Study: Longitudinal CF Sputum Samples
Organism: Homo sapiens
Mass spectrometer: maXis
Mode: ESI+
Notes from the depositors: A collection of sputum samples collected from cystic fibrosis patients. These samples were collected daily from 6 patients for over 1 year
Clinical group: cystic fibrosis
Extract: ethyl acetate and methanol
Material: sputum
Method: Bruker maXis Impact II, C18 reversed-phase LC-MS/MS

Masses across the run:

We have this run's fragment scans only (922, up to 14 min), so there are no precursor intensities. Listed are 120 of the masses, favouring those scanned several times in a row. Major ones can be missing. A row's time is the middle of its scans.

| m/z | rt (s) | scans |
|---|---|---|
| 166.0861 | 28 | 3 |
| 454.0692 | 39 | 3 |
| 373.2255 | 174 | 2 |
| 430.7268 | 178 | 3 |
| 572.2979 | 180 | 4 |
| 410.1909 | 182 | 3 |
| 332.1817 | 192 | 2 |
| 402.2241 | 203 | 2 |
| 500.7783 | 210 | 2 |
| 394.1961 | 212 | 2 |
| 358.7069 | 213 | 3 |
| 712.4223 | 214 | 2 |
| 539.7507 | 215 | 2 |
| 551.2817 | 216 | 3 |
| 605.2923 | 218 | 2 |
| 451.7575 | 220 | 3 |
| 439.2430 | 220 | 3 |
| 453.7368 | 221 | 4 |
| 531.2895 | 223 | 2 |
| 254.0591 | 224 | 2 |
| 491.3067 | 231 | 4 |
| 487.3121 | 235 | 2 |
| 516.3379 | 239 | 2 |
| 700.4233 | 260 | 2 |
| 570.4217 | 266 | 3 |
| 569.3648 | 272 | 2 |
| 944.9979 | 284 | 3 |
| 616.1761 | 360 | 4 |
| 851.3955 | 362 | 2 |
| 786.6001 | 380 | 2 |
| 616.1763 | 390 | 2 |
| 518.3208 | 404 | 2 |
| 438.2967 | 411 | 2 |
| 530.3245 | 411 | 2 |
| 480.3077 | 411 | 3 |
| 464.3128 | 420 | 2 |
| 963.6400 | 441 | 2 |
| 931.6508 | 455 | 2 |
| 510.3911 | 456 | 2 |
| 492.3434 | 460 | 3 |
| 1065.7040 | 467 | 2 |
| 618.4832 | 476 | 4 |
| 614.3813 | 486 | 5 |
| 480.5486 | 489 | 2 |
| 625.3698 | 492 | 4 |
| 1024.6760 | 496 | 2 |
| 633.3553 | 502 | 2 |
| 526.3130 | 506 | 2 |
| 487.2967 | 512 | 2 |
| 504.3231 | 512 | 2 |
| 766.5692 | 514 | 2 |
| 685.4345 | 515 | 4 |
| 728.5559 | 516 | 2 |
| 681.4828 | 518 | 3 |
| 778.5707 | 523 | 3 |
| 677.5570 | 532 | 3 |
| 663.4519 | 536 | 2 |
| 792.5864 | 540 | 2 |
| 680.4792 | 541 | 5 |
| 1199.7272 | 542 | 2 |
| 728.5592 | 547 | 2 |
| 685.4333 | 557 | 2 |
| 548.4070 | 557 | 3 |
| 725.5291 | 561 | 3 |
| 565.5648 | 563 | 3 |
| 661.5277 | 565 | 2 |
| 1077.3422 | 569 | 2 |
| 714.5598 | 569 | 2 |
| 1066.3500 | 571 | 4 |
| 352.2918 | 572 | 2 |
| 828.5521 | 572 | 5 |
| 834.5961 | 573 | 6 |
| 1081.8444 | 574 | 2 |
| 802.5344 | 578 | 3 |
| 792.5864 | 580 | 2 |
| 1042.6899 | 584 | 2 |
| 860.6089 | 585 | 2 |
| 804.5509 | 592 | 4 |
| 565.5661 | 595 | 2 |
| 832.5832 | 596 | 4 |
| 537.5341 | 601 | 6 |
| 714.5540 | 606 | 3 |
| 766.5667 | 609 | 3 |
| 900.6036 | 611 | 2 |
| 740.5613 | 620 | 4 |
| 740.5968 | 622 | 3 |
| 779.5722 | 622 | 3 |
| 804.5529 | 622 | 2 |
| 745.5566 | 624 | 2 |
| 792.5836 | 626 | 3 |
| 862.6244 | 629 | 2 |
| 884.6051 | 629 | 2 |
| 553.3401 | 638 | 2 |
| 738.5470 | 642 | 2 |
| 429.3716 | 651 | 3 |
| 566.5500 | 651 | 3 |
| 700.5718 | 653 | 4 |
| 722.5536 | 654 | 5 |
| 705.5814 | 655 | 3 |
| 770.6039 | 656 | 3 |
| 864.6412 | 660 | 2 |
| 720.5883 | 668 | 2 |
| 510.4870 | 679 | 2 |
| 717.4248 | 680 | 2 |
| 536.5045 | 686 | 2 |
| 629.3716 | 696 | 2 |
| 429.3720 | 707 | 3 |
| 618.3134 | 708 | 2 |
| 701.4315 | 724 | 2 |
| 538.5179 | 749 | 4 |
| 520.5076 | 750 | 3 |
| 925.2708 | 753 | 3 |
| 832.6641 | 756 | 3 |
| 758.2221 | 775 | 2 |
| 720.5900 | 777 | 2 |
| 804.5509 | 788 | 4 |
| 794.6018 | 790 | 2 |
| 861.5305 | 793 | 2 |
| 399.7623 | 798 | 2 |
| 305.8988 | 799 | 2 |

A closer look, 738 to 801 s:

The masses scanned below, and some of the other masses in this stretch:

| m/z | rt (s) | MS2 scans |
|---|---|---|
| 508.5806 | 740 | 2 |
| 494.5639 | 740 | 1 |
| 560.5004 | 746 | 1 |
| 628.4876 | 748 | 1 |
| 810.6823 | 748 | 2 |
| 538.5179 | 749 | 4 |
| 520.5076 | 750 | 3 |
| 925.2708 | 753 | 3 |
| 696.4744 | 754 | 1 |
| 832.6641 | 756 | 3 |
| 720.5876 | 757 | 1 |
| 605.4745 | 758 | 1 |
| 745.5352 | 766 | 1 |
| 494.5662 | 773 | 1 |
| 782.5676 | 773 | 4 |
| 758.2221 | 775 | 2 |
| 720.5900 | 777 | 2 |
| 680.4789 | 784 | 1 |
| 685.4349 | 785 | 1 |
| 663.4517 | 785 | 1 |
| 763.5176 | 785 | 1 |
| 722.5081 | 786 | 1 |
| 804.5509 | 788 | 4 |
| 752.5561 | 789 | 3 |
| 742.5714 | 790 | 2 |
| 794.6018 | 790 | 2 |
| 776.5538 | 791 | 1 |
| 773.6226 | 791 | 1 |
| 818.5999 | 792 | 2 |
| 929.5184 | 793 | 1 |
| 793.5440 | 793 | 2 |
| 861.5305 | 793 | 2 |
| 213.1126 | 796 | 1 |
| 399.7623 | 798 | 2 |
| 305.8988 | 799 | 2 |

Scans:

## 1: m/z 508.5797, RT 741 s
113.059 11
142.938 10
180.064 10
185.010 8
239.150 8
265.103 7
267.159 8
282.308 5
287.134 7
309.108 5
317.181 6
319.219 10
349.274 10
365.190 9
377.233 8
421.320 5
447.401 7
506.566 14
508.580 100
Ion formula probably C35H74N+.

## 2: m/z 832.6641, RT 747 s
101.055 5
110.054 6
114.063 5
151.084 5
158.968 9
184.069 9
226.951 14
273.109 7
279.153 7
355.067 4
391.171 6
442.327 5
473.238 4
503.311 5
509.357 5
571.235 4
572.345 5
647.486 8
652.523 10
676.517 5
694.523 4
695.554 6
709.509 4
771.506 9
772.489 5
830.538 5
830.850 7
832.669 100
Ion formula C48H91NNaO8+; adduct and structure open. This ion alone may not settle the call.

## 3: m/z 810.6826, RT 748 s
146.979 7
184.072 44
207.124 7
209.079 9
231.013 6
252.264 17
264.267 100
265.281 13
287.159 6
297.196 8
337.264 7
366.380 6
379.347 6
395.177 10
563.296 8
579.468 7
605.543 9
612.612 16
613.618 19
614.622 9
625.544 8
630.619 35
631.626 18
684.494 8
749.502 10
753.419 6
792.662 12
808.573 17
HexCer 18:1;O2/24:1, C48H91NO8, [M+H]+; hexosylceramide by its class-specific fragments.
Fragment ions:
- 209.079: C11H13O4+
- 231.013: C8H7O8+
- 264.267: C18H34N+
- 605.543: C39H73O4+
- 612.612: C42H78NO+
- 625.544: C38H73O6+
- 630.619: C42H80NO2+

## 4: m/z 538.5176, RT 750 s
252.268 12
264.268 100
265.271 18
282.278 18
Cer 18:1;O2/16:0, C34H67NO3, [M+H]+; ceramide by its class-specific fragments.
Fragment ions:
- 252.268: C17H34N+
- 264.268: C18H34N+
- 282.278: C18H36NO+

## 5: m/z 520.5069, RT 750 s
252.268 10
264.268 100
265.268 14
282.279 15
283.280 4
ceramide; Cer 18:1;O2/16:0; C34H67NO3; [M+H-H2O]+.
Fragment ions:
- 252.268: C17H34N+
- 264.268: C18H34N+
- 282.279: C18H36NO+

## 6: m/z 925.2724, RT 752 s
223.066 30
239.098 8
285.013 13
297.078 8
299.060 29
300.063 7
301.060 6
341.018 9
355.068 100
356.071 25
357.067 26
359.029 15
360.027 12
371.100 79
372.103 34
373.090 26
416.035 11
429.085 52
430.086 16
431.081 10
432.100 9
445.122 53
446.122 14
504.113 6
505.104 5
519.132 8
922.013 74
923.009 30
Reads as siloxane background ion. (p = 0.95)

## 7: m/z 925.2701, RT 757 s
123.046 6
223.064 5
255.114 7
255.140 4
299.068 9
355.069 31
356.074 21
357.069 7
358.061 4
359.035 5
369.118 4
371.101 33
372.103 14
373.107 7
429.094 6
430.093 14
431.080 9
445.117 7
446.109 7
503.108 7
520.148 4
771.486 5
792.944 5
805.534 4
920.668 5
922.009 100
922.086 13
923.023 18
Reads as siloxane background ion. This scan alone may not settle the call. (p = 0.93)

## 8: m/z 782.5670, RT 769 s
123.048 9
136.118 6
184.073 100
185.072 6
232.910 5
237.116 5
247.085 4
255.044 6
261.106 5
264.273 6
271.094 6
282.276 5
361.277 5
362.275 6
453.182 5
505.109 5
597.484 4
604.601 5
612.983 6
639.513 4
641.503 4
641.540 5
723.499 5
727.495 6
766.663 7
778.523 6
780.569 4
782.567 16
Tentatively the lipid PC 36:4 (C44H80NO8P, [M+H]+). (p = 0.62).
Fragment ions:
- 282.276: C18H36NO+
- 604.601: C40H78NO2+
- 641.503: C41H70O3P+
- 723.499: C41H72O8P+
- 782.567: C44H81NO8P+ (precursor)

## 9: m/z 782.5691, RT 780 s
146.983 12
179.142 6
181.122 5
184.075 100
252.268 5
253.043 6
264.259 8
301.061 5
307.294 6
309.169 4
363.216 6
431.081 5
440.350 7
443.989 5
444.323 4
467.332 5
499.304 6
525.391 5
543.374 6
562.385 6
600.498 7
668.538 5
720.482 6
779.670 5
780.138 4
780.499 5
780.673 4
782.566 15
Likely the lipid PC 36:4 (C44H80NO8P, [M+H]+). (p = 0.75).
Fragment ions:
- 146.983: C4H4O4P+
- 179.142: C12H19O+
- 181.122: C11H17O2+
- 252.268: C17H34N+
- 301.061: C16H14O4P+
- 309.169: C17H25O5+
- 363.216: C21H31O5+
- 444.323: C24H47NO4P+
- 525.391: C27H58O7P+
- 562.385: C29H57NO7P+
- 600.498: C38H66NO4+
- 668.538: C39H75NO5P+
- 782.566: C44H81NO8P+ (precursor)

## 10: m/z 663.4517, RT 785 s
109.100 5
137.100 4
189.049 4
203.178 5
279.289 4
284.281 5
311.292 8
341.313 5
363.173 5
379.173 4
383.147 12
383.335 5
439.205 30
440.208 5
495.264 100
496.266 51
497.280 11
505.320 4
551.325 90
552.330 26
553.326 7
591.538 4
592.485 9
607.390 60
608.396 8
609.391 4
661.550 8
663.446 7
Level 3: C42H63O4P | [M+H]+ | Tris(2,4-di-tert-butylphenyl)phosphate or isomer | CC(C)(C)c1ccc(OP(=O)(Oc2ccc(C(C)(C)C)cc2C(C)(C)C)Oc2ccc(C(C)(C)C)cc2C(C)(C)C)c(C(C)(C)C)c1.
Fragment ions:
- 439.205: C26H32O4P+
- 495.264: C30H40O4P+
- 551.325: C34H48O4P+
- 607.390: C38H56O4P+
- 663.446: C42H64O4P+ (precursor)

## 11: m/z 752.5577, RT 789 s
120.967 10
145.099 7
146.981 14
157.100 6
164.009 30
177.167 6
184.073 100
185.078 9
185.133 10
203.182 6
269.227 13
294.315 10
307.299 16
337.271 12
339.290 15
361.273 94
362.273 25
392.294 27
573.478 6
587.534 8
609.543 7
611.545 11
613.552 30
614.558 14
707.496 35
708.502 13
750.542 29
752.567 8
Ion formula probably C43H79NO7P+. (p = 0.90).
Fragment ions:
- 120.967: C2H2O4P+
- 157.100: C12H13+
- 164.009: C4H7NO4P+
- 185.133: C14H17+
- 269.227: C20H29+
- 294.315: C20H40N+
- 307.299: C21H39O+
- 337.271: C21H37O3+
- 339.290: C21H39O3+
- 361.273: C23H37O3+
- 613.552: C41H73O3+
- 707.496: C41H72O7P+

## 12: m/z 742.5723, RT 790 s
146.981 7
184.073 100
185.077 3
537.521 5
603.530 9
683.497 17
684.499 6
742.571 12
Likely the lipid PC O-34:3 (C42H80NO7P, [M+H]+). (p = 0.77).
Fragment ions:
- 537.521: C35H69O3+
- 683.497: C39H72O7P+
- 742.571: C42H81NO7P+ (precursor)

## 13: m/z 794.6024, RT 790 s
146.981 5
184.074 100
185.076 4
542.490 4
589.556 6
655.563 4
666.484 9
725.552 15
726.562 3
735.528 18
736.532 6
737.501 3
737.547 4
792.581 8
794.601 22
Tentatively the lipid PC O-38:5 (C46H84NO7P, [M+H]+). This scan alone may not settle the call. (p = 0.69).
Fragment ions:
- 589.556: C39H73O3+
- 666.484: C38H69NO6P+
- 725.552: C42H78O7P+
- 735.528: C43H76O7P+
- 794.601: C46H85NO7P+ (precursor)

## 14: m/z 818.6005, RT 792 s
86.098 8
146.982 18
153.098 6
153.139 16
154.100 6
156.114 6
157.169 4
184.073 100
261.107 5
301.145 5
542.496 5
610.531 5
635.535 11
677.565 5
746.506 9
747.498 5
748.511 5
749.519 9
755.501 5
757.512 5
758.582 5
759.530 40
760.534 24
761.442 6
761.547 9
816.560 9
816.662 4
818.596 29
Ion C48H85NO7P+, likely [M+H]+ of C48H84NO7P; structure open. (p = 0.75). Class: Glycerophospholipids.
Fragment ions:
- 86.098: C5H12N+
- 146.982: C4H4O4P+
- 261.107: C8H22O7P+
- 301.145: C18H21O4+
- 610.531: C37H73NO3P+
- 746.506: C43H73NO7P+
- 758.582: C46H81NO5P+
- 759.530: C45H76O7P+
- 761.547: C45H78O7P+
- 818.596: C48H85NO7P+ (precursor)

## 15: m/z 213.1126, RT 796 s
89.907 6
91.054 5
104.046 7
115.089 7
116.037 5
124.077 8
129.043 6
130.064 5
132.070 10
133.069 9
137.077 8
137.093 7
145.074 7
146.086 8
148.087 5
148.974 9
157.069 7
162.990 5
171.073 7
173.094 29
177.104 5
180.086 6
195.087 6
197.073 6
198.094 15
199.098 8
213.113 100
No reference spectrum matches. No confident formula. By mass alone: 91.054 C7H7+.

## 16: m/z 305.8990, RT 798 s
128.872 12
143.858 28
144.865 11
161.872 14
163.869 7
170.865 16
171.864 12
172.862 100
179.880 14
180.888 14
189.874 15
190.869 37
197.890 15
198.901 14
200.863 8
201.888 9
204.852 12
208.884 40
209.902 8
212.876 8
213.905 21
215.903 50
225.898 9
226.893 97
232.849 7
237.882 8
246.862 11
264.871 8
Reads as inorganic or metal-containing ion. (p = 0.80)

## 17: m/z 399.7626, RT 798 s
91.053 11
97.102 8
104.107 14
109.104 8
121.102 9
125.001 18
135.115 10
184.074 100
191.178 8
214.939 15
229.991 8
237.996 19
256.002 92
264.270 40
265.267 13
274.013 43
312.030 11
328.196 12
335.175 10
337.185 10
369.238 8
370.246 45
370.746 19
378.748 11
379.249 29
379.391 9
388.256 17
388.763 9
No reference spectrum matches. No confident formula. By mass alone: 121.102 C9H13+, 104.107 C5H14NO+, 97.102 C7H13+.

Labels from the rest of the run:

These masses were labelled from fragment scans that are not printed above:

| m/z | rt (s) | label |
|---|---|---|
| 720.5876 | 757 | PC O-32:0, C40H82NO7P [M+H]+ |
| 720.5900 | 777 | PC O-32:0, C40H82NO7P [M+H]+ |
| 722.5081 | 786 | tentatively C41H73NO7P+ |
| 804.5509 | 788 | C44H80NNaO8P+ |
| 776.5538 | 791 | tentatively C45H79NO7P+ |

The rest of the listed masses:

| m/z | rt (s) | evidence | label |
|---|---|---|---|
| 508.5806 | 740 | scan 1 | tentatively C35H74N+ |
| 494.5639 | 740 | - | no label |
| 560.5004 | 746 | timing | probably [M+Na]+ of the molecule that gives 538.5179 (Cer 18:1;O2/16:0) |
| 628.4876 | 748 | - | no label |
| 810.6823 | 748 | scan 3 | HexCer 18:1;O2/24:1, C48H91NO8 [M+H]+ |
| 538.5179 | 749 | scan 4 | Cer 18:1;O2/16:0, C34H67NO3 [M+H]+ |
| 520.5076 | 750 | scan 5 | Cer 18:1;O2/16:0, C34H67NO3 [M+H-H2O]+ |
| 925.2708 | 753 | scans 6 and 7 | probably a siloxane background ion |
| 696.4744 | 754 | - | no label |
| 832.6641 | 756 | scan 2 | probably C48H91NNaO8+ |
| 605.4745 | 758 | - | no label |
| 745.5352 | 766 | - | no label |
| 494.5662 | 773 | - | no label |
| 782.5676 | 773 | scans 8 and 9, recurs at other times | likely PC 36:4, C44H80NO8P [M+H]+ (perhaps background, or a peak's tail) |
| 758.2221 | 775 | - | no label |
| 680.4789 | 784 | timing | probably [M+NH4]+ of the molecule that gives 663.4517 (tentatively Tris(2,4-di-tert-butylphenyl)phosphate or an isomer), usually a lab contaminant |
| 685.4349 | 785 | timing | probably [M+Na]+ of the molecule that gives 663.4517 (tentatively Tris(2,4-di-tert-butylphenyl)phosphate or an isomer), usually a lab contaminant |
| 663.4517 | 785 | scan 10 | tentatively Tris(2,4-di-tert-butylphenyl)phosphate or an isomer, C42H63O4P [M+H]+, usually a lab contaminant |
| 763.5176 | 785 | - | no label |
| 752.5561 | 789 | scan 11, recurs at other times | tentatively C43H79NO7P+ (perhaps background, or a peak's tail) |
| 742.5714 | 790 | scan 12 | likely PC O-34:3, C42H80NO7P [M+H]+ |
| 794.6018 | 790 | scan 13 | tentatively PC O-38:5, C46H84NO7P [M+H]+ |
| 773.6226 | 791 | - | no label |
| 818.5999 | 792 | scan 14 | probably C48H84NO7P [M+H]+ |
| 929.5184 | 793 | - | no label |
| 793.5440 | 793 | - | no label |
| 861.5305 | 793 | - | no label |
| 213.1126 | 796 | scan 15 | no label |
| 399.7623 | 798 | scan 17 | no label |
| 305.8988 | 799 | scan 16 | probably an inorganic or metal-containing ion |

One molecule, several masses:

- At 749 s, 2 masses probably come from one molecule, Cer 18:1;O2/16:0 (C34H67NO3): 538.5179 [M+H]+ and 560.5004 [M+Na]+.
- At 785 s, 3 masses probably come from one molecule, tentatively Tris(2,4-di-tert-butylphenyl)phosphate or an isomer (C42H63O4P), usually a lab contaminant: 663.4517 [M+H]+, 685.4349 [M+Na]+ and 680.4789 [M+NH4]+.